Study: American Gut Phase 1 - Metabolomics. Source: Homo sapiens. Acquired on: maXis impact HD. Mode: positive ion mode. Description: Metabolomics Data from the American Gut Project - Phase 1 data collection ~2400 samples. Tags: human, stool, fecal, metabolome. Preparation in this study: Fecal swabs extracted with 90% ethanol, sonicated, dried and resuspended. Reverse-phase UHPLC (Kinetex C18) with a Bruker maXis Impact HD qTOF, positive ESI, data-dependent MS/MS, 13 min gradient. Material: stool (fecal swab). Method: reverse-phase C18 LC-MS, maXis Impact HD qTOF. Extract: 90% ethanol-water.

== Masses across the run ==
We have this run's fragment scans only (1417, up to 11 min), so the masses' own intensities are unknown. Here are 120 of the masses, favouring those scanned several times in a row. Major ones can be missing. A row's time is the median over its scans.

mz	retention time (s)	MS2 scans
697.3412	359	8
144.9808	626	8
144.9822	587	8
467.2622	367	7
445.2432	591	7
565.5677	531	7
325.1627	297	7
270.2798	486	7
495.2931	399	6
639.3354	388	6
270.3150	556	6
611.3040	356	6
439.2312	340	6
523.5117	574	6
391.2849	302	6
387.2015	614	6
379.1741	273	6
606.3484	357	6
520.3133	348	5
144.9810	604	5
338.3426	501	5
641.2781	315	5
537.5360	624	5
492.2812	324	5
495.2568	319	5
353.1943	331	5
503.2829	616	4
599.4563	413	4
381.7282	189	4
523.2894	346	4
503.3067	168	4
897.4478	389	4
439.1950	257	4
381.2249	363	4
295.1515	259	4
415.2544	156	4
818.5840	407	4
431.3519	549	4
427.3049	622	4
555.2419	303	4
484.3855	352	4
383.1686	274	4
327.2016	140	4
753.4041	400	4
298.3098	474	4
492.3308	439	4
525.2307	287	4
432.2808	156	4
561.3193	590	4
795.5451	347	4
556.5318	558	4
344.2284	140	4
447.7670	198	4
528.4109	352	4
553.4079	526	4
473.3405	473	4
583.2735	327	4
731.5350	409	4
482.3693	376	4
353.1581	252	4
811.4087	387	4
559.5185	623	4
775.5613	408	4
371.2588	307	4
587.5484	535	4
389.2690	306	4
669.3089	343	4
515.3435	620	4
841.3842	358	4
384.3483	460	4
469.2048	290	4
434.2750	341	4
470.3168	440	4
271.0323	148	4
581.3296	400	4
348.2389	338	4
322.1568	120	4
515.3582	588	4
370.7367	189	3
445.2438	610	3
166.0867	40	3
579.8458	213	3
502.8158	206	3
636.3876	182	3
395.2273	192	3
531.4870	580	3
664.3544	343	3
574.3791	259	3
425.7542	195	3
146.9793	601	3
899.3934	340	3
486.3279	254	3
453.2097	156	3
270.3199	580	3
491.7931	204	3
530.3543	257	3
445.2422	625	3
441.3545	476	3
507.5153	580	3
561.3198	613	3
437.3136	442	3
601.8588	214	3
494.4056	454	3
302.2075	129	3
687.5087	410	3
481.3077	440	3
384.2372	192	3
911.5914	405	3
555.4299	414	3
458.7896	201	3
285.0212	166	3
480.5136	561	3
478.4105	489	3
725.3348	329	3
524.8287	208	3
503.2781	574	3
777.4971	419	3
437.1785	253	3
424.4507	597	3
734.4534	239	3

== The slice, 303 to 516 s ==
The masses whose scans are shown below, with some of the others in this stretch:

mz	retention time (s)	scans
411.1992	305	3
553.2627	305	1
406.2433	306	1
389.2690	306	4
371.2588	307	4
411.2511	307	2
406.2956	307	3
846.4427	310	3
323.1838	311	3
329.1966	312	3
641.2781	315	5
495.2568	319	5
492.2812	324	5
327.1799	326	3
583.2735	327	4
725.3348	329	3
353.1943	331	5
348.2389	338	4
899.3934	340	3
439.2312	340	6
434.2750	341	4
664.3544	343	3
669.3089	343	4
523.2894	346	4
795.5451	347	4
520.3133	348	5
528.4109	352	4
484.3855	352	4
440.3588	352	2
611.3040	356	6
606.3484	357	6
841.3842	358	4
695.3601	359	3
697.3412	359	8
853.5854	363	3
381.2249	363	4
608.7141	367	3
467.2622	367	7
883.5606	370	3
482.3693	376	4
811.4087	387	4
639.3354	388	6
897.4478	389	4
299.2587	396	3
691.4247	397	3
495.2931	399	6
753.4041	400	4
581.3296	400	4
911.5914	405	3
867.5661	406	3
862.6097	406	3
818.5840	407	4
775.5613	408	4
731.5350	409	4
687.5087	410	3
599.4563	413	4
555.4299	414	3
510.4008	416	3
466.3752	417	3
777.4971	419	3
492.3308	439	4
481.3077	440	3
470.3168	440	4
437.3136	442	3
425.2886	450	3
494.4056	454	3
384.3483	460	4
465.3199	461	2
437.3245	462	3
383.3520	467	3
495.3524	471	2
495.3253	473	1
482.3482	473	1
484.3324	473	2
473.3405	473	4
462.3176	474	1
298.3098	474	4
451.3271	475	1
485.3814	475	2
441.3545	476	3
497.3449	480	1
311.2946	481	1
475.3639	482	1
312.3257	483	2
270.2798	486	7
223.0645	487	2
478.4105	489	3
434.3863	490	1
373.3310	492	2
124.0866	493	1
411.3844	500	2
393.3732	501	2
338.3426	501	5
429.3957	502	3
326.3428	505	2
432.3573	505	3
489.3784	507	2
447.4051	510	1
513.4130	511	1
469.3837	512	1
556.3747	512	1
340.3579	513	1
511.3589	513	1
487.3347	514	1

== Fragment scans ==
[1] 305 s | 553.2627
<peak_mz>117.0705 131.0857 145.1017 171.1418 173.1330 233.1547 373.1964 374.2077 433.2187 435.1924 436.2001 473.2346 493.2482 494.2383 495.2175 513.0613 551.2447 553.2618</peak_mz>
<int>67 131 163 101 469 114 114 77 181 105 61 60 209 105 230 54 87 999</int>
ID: Tentative composition C26H42NaO11+. Confidence 0.87.
Annotated peaks:
- 117.0705 C9H9+
- 131.0857 C10H11+
- 145.1017 C11H13+
- 173.1330 C13H17+
- 373.1964 C20H30NaO5+
- 374.2077 C20H31NaO5+•
- 495.2175 C23H36NaO10+
- 553.2618 C26H42NaO11+ precursor

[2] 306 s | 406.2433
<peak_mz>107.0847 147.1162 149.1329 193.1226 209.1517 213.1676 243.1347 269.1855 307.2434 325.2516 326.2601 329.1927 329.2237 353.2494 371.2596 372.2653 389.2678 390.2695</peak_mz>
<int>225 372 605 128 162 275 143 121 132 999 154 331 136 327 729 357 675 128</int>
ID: Tentative composition C19H36NO8+. This scan alone may not settle the call. Some main peaks are unassigned, so the spectrum may be mixed.

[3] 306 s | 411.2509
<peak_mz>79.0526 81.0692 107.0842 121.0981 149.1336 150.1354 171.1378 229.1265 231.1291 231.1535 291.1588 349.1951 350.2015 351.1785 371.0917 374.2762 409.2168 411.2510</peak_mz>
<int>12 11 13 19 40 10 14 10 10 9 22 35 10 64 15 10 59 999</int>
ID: Small ions: 81.0692 C6H9+.

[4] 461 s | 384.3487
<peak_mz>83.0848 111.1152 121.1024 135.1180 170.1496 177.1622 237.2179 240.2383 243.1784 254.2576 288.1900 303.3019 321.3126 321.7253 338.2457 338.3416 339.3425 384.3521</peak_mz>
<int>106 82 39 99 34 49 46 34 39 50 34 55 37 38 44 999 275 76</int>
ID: Tentative composition C23H46NO3+. Confidence 0.88.
Annotated peaks:
- 83.0848 C6H11+
- 338.3416 C22H44NO+

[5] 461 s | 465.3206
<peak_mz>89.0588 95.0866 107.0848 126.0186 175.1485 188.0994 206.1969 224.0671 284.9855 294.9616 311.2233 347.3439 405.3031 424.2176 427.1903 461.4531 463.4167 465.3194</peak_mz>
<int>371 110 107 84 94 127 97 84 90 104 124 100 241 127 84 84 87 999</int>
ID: Tentative composition C27H45O6+.

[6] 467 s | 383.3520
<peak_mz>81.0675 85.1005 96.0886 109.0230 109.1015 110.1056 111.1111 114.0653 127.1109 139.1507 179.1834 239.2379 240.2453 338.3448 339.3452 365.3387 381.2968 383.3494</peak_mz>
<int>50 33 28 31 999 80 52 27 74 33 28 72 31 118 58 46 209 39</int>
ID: C24H47O3+; most likely C24H46O3 as [M+H]+. No structure assigned. Confidence 0.89.
Annotated peaks:
- 109.1015 C8H13+
- 127.1109 C8H15O+
- 239.2379 C16H31O+
- 365.3387 C24H45O2+
- 383.3494 C24H47O3+ precursor

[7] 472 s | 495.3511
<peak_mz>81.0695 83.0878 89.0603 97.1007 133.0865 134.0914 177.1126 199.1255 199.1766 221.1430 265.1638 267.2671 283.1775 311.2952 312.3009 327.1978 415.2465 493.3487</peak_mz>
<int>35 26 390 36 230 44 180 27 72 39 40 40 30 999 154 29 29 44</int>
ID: Small ions: 133.0865 C6H13O3+, 89.0603 C4H9O2+. Possible markers: 133.0865 (polyethylene glycol unit), 89.0603 (polyethylene glycol unit).

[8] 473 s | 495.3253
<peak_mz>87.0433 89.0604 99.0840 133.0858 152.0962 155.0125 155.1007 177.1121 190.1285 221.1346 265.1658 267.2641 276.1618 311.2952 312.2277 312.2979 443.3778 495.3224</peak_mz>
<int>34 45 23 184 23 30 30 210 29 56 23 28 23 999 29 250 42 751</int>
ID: Formula candidates: C27H47N2O4S+, score 0.14.

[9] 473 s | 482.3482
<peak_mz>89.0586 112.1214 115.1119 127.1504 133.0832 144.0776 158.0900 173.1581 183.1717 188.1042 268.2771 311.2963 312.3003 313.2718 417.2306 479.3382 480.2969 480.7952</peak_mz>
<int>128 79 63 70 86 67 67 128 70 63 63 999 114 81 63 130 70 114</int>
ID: Small ions: 115.1119 C7H15O+, 89.0586 C4H9O2+.

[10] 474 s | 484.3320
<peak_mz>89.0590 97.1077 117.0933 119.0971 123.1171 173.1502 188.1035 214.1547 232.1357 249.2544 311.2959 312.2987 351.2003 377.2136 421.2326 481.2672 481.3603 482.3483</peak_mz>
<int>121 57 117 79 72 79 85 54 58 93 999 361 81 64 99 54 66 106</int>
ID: Small ions: 123.1171 C9H15+, 89.0590 C4H9O2+.

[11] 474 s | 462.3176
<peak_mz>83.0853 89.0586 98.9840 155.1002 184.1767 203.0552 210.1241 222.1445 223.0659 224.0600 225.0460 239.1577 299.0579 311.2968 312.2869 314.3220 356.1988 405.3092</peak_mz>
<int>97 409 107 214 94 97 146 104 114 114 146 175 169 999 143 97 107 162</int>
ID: Small ions: 89.0586 C4H9O2+, 83.0853 C6H11+. Possible markers: 89.0586 (polyethylene glycol unit).

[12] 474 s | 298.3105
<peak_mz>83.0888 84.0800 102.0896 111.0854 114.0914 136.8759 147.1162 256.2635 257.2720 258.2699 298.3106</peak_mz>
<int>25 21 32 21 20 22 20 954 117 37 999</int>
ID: C19H40NO+; most likely C19H39NO as [M+H]+. No structure assigned. Confidence 0.86.
Annotated peaks:
- 256.2635 C16H34NO+
- 298.3106 C19H40NO+ precursor

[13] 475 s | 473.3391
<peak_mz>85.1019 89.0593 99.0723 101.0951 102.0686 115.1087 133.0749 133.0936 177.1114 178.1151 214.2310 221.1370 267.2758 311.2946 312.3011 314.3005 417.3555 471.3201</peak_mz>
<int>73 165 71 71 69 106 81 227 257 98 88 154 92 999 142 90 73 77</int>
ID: [M+Na]+ of C31H46O2; a weak lead is Phylloquinone, CC(=CCC1=C(C)C(=O)c2ccccc2C1=O)CCCC(C)CCCC(C)CCCC(C)C or something close to it. Confidence 0.57.
Annotated peaks:
- 85.1019 C6H13+
- 101.0951 C6H13O+
- 311.2946 C20H39O2+

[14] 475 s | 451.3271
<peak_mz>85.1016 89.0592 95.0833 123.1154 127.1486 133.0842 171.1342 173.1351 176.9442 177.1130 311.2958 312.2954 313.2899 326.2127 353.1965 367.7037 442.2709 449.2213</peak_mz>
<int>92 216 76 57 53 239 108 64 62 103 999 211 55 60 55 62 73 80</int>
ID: Small ions: 127.1486 C9H19+, 89.0592 C4H9O2+, 85.1016 C6H13+. Possible markers: 89.0592 (polyethylene glycol unit).

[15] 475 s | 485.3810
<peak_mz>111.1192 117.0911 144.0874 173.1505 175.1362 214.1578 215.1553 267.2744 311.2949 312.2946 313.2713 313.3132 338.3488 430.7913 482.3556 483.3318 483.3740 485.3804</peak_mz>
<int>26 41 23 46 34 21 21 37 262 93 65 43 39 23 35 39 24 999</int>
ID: Tentative composition C28H53O6+. This scan alone may not settle the call. Confidence 0.81.
Annotated peaks:
- 117.0911 C6H13O2+
- 311.2949 C20H39O2+
- 313.2713 C19H37O3+
Possible structures for C28H52O6 [M+H]+ (probability):
- C=C(C)C(=O)OCCOCCOCCOC(=O)CCCCCCCCCCCCCCCCC (0.15)
- something else (0.85)

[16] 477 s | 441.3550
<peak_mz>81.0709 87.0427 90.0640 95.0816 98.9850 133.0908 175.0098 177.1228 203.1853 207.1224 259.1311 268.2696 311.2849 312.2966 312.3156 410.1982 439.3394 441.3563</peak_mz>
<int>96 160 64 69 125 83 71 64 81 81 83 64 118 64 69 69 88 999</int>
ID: Tentative composition C26H49O5+. This scan alone may not settle the call.

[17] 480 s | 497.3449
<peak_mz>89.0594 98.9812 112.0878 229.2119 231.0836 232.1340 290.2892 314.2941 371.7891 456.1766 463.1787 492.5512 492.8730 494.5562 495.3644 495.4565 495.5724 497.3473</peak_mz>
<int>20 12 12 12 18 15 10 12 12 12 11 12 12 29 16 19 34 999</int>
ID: Tentative composition C28H49O7+. This scan alone may not settle the call.

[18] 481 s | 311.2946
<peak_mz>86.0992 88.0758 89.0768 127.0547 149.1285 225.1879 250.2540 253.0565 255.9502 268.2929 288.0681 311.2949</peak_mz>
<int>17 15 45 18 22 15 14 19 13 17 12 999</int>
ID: Tentative composition C20H39O2+.

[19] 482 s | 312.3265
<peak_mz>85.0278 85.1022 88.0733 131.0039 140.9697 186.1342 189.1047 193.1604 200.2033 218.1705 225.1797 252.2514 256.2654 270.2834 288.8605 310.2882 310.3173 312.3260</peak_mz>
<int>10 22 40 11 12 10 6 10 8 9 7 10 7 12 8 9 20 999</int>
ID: Composition C20H42NO+; not identified further. This scan alone may not settle the call.

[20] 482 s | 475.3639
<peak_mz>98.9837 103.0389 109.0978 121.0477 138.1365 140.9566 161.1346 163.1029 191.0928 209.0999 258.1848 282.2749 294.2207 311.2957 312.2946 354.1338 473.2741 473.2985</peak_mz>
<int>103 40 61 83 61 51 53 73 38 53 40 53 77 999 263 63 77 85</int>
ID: Tentative composition C26H51O7+. This scan alone may not settle the call. Confidence 0.89.
Annotated peaks:
- 103.0389 C4H7O3+
- 311.2957 C20H39O2+

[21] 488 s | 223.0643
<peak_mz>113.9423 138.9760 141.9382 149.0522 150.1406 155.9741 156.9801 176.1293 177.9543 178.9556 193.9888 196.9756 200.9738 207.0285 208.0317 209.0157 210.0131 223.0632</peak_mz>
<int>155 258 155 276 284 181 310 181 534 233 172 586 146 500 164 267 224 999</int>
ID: Reads as siloxane background ion. This scan alone may not settle the call. Confidence 0.93.

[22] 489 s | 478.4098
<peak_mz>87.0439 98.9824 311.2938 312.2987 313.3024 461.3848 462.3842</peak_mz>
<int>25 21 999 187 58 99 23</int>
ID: Composition C26H56NO6+; not identified further. Some main peaks are unassigned, so the spectrum may be mixed.

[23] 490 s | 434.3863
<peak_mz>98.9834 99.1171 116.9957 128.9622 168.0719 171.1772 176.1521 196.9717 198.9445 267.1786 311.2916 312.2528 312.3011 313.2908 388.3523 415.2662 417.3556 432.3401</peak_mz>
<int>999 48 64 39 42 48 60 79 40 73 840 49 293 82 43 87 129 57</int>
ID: C24H52NO5+; most likely C24H48O5 as [M+NH4]+. No structure assigned. Some main peaks are unassigned, so the spectrum may be mixed.

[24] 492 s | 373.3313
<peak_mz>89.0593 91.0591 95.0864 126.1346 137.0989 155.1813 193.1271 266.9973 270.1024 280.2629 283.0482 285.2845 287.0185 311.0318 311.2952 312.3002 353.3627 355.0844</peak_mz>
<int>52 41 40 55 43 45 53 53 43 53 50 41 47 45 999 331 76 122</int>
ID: C22H45O4+; most likely C22H44O4 as [M+H]+. No structure assigned. Confidence 0.84.
Annotated peaks:
- 311.2952 C20H39O2+
Possible structures for C22H44O4 [M+H]+ (probability):
- 2-(2-hydroxyethoxy)ethyl octadecanoate, CCCCCCCCCCCCCCCCCC(=O)OCCOCCO (0.37)
- 2-(2-hydroxyethoxy)ethyl 16-methylheptadecanoate, CC(C)CCCCCCCCCCCCCCC(=O)OCCOCCO (0.21)
- 2-(2-hydroxyethoxy)ethyl 2-octyldecanoate, CCCCCCCCC(CCCCCCCC)C(=O)OCCOCCO (0.04)
- something else (0.38)

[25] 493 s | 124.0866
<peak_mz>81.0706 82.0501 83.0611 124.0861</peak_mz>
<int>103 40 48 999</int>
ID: Composition C6H10N3+; not identified further.

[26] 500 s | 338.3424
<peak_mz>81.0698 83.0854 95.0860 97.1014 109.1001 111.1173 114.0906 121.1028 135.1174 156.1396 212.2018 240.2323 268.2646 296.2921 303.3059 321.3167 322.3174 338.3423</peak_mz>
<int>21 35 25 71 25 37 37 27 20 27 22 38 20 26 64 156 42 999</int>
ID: Composition C22H44NO+; not identified further. Confidence 1.00. Likely class: Fatty Acyls.
Annotated peaks:
- 81.0698 C6H9+
- 83.0854 C6H11+
- 95.0860 C7H11+
- 97.1014 C7H13+
- 109.1001 C8H13+
- 111.1173 C8H15+
- 114.0906 C6H12NO+
- 135.1174 C10H15+
- 212.2018 C13H26NO+
- 240.2323 C15H30NO+
- 268.2646 C17H34NO+
- 303.3059 C22H39+
- 338.3423 C22H44NO+ precursor

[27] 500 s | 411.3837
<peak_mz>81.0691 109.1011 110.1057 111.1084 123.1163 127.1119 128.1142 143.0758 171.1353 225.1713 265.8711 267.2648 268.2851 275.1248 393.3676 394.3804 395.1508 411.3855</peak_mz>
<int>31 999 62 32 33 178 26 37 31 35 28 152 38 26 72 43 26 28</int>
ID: Tentative composition C26H51O3+. This scan alone may not settle the call. Confidence 0.84.
Annotated peaks:
- 109.1011 C8H13+
- 127.1119 C8H15O+
- 411.3855 C26H51O3+ precursor

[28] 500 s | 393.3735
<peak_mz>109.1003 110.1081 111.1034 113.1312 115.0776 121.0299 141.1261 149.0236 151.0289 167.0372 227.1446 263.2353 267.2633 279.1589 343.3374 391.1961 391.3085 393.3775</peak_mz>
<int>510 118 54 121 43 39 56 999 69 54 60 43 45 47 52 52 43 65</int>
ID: Tentative composition C26H49O2+. This scan alone may not settle the call.

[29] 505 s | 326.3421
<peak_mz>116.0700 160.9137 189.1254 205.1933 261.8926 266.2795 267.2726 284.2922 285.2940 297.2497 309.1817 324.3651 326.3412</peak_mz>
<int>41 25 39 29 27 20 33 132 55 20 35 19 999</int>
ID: Composition C21H44NO+; not identified further. This scan alone may not settle the call.

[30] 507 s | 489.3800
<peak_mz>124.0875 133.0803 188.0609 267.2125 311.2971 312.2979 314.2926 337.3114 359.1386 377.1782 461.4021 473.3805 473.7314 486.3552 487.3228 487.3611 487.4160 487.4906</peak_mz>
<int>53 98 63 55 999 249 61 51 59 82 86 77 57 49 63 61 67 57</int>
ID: Tentative composition C27H53O7+.

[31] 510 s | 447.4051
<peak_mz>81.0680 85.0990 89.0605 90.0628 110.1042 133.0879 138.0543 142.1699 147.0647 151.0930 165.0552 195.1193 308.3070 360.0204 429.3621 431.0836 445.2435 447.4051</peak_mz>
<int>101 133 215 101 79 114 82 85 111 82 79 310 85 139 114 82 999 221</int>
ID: Composition C26H55O5+; not identified further. This scan alone may not settle the call. Some main peaks are unassigned, so the spectrum may be mixed.

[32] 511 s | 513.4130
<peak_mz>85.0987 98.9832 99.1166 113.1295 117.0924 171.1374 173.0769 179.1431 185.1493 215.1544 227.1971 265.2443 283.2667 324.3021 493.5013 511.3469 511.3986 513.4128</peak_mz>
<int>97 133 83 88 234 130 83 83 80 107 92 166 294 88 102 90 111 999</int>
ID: Tentative composition C28H58NaO6+. This ion alone may not settle the call.

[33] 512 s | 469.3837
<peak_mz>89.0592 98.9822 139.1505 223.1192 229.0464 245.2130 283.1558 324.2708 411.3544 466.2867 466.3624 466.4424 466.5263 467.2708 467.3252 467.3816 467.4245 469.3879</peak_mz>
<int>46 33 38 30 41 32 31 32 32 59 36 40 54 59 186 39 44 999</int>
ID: Tentative composition C26H54NaO5+. This ion alone may not settle the call.

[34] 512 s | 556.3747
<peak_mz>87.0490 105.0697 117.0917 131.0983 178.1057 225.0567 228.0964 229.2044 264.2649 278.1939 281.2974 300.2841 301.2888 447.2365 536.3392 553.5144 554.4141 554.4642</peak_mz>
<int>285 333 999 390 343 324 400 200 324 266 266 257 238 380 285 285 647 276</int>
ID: Small ions: 117.0917 C6H13O2+, 105.0697 C8H9+.

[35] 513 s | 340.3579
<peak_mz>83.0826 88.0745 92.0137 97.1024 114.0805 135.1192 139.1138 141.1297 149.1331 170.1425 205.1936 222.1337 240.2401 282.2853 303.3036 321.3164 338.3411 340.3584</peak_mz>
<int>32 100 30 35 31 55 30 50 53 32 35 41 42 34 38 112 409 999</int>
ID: Tentative composition C22H46NO+.

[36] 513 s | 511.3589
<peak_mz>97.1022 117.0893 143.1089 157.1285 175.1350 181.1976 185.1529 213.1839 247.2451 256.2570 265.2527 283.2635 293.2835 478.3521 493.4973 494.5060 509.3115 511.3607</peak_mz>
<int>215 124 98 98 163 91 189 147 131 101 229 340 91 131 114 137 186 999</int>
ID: Unknown.

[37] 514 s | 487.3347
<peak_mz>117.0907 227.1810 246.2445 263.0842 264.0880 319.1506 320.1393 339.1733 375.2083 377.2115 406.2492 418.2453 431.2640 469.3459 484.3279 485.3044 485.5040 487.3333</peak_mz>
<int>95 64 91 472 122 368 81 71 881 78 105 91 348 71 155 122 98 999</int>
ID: Tentative composition C30H48O3P+. This scan alone may not settle the call.

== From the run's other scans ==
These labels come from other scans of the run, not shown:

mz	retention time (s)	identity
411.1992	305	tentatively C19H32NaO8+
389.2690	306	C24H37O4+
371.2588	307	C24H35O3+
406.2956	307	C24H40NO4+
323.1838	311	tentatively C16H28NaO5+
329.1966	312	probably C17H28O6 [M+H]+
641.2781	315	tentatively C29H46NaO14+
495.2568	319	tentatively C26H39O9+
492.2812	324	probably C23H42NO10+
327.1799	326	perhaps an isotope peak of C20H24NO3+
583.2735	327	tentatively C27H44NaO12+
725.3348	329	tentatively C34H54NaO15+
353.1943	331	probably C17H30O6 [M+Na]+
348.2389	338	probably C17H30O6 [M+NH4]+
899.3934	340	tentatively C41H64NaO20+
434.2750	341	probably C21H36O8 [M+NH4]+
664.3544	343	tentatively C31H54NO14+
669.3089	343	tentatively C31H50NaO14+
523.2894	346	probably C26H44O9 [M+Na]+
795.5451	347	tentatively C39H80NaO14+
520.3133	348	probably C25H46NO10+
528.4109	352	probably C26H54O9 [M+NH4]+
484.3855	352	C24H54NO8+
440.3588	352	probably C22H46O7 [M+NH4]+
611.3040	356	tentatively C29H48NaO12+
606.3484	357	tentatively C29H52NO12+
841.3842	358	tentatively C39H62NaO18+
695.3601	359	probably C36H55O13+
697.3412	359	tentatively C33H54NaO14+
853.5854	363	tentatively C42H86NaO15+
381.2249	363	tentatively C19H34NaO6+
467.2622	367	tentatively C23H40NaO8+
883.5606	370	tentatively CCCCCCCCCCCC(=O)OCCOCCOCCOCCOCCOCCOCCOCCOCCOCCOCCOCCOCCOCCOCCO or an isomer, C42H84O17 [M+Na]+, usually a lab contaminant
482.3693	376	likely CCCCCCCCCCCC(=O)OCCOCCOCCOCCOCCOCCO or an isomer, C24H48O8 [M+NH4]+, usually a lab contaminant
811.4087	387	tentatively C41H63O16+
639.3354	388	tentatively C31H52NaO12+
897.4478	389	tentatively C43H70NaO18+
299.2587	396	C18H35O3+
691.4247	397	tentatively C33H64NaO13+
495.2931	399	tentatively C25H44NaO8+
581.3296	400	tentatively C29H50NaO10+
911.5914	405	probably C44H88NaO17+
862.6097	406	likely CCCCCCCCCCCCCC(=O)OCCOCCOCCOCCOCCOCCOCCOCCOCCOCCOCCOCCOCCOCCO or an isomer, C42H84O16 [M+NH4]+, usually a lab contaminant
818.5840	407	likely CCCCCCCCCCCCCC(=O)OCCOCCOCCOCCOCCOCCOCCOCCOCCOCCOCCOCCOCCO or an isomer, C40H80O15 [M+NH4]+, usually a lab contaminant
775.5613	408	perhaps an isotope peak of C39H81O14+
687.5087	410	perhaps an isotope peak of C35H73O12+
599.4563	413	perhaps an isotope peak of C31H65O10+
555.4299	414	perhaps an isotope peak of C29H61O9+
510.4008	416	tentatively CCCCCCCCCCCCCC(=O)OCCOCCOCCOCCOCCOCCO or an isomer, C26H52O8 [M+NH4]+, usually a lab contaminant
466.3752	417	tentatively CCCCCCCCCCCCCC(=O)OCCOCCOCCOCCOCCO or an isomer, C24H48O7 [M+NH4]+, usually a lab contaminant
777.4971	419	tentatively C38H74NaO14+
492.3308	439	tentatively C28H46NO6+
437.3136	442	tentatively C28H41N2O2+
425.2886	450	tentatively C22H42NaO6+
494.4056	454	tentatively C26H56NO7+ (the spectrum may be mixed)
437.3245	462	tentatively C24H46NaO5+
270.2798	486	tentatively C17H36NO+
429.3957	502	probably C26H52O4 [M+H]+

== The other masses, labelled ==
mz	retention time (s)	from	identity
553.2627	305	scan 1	tentatively C26H42NaO11+
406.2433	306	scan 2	tentatively C19H36NO8+ (the spectrum may be mixed)
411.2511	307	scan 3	unknown
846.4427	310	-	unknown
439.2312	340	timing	probably [M+Na]+ of the molecule that gives 434.2750 (C21H36O8)
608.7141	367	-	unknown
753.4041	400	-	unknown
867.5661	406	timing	probably [M+Na]+ of the molecule that gives 862.6097 (C42H84O16), usually a lab contaminant
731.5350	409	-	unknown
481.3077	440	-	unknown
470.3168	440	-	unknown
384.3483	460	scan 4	tentatively C23H46NO3+
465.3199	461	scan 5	tentatively C27H45O6+
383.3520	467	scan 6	probably C24H46O3 [M+H]+
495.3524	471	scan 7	unknown
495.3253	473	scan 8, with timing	probably [M+2Na-H]+ of the molecule that gives 473.3405 (tentatively Phylloquinone or an isomer)
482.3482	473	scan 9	unknown
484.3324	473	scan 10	unknown
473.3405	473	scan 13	tentatively Phylloquinone or an isomer, C31H46O2 [M+Na]+
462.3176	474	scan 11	unknown
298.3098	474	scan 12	probably C19H39NO [M+H]+
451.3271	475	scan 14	unknown
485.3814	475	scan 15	tentatively C28H53O6+
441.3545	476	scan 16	tentatively C26H49O5+
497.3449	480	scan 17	tentatively C28H49O7+
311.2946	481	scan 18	tentatively C20H39O2+
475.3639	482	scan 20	tentatively C26H51O7+
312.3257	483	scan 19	probably C20H42NO+
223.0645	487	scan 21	probably a siloxane background ion
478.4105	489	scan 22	probably C26H56NO6+ (the spectrum may be mixed)
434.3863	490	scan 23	probably C24H48O5 [M+NH4]+ (the spectrum may be mixed)
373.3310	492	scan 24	probably C22H44O4 [M+H]+
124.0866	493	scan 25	probably C6H10N3+
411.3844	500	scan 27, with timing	probably [M+H-H2O]+ of the molecule that gives 429.3957 (C26H52O4)
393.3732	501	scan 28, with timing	probably [M+H-2H2O]+ of the molecule that gives 429.3957 (C26H52O4)
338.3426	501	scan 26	C22H44NO+
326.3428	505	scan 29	probably C21H44NO+
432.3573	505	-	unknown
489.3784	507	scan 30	tentatively C27H53O7+
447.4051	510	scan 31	probably C26H55O5+ (the spectrum may be mixed)
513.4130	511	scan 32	tentatively C28H58NaO6+
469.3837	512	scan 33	tentatively C26H54NaO5+
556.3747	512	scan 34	unknown
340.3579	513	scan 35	tentatively C22H46NO+
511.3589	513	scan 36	unknown
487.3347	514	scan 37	tentatively C30H48O3P+

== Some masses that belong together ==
- At 341 s, 2 masses probably come from one molecule, C21H36O8: 434.2750 [M+NH4]+ and 439.2312 [M+Na]+.
- At 406 s, 2 masses probably come from one molecule, likely CCCCCCCCCCCCCC(=O)OCCOCCOCCOCCOCCOCCOCCOCCOCCOCCOCCOCCOCCOCCO or an isomer (C42H84O16), usually a lab contaminant: 862.6097 [M+NH4]+ and 867.5661 [M+Na]+.
- At 473 s, 2 masses probably come from one molecule, tentatively Phylloquinone or an isomer (C31H46O2): 473.3405 [M+Na]+ and 495.3253 [M+2Na-H]+.
- At 502 s, 3 masses probably come from one molecule, C26H52O4: 429.3957 [M+H]+, 411.3844 [M+H-H2O]+ and 393.3732 [M+H-2H2O]+.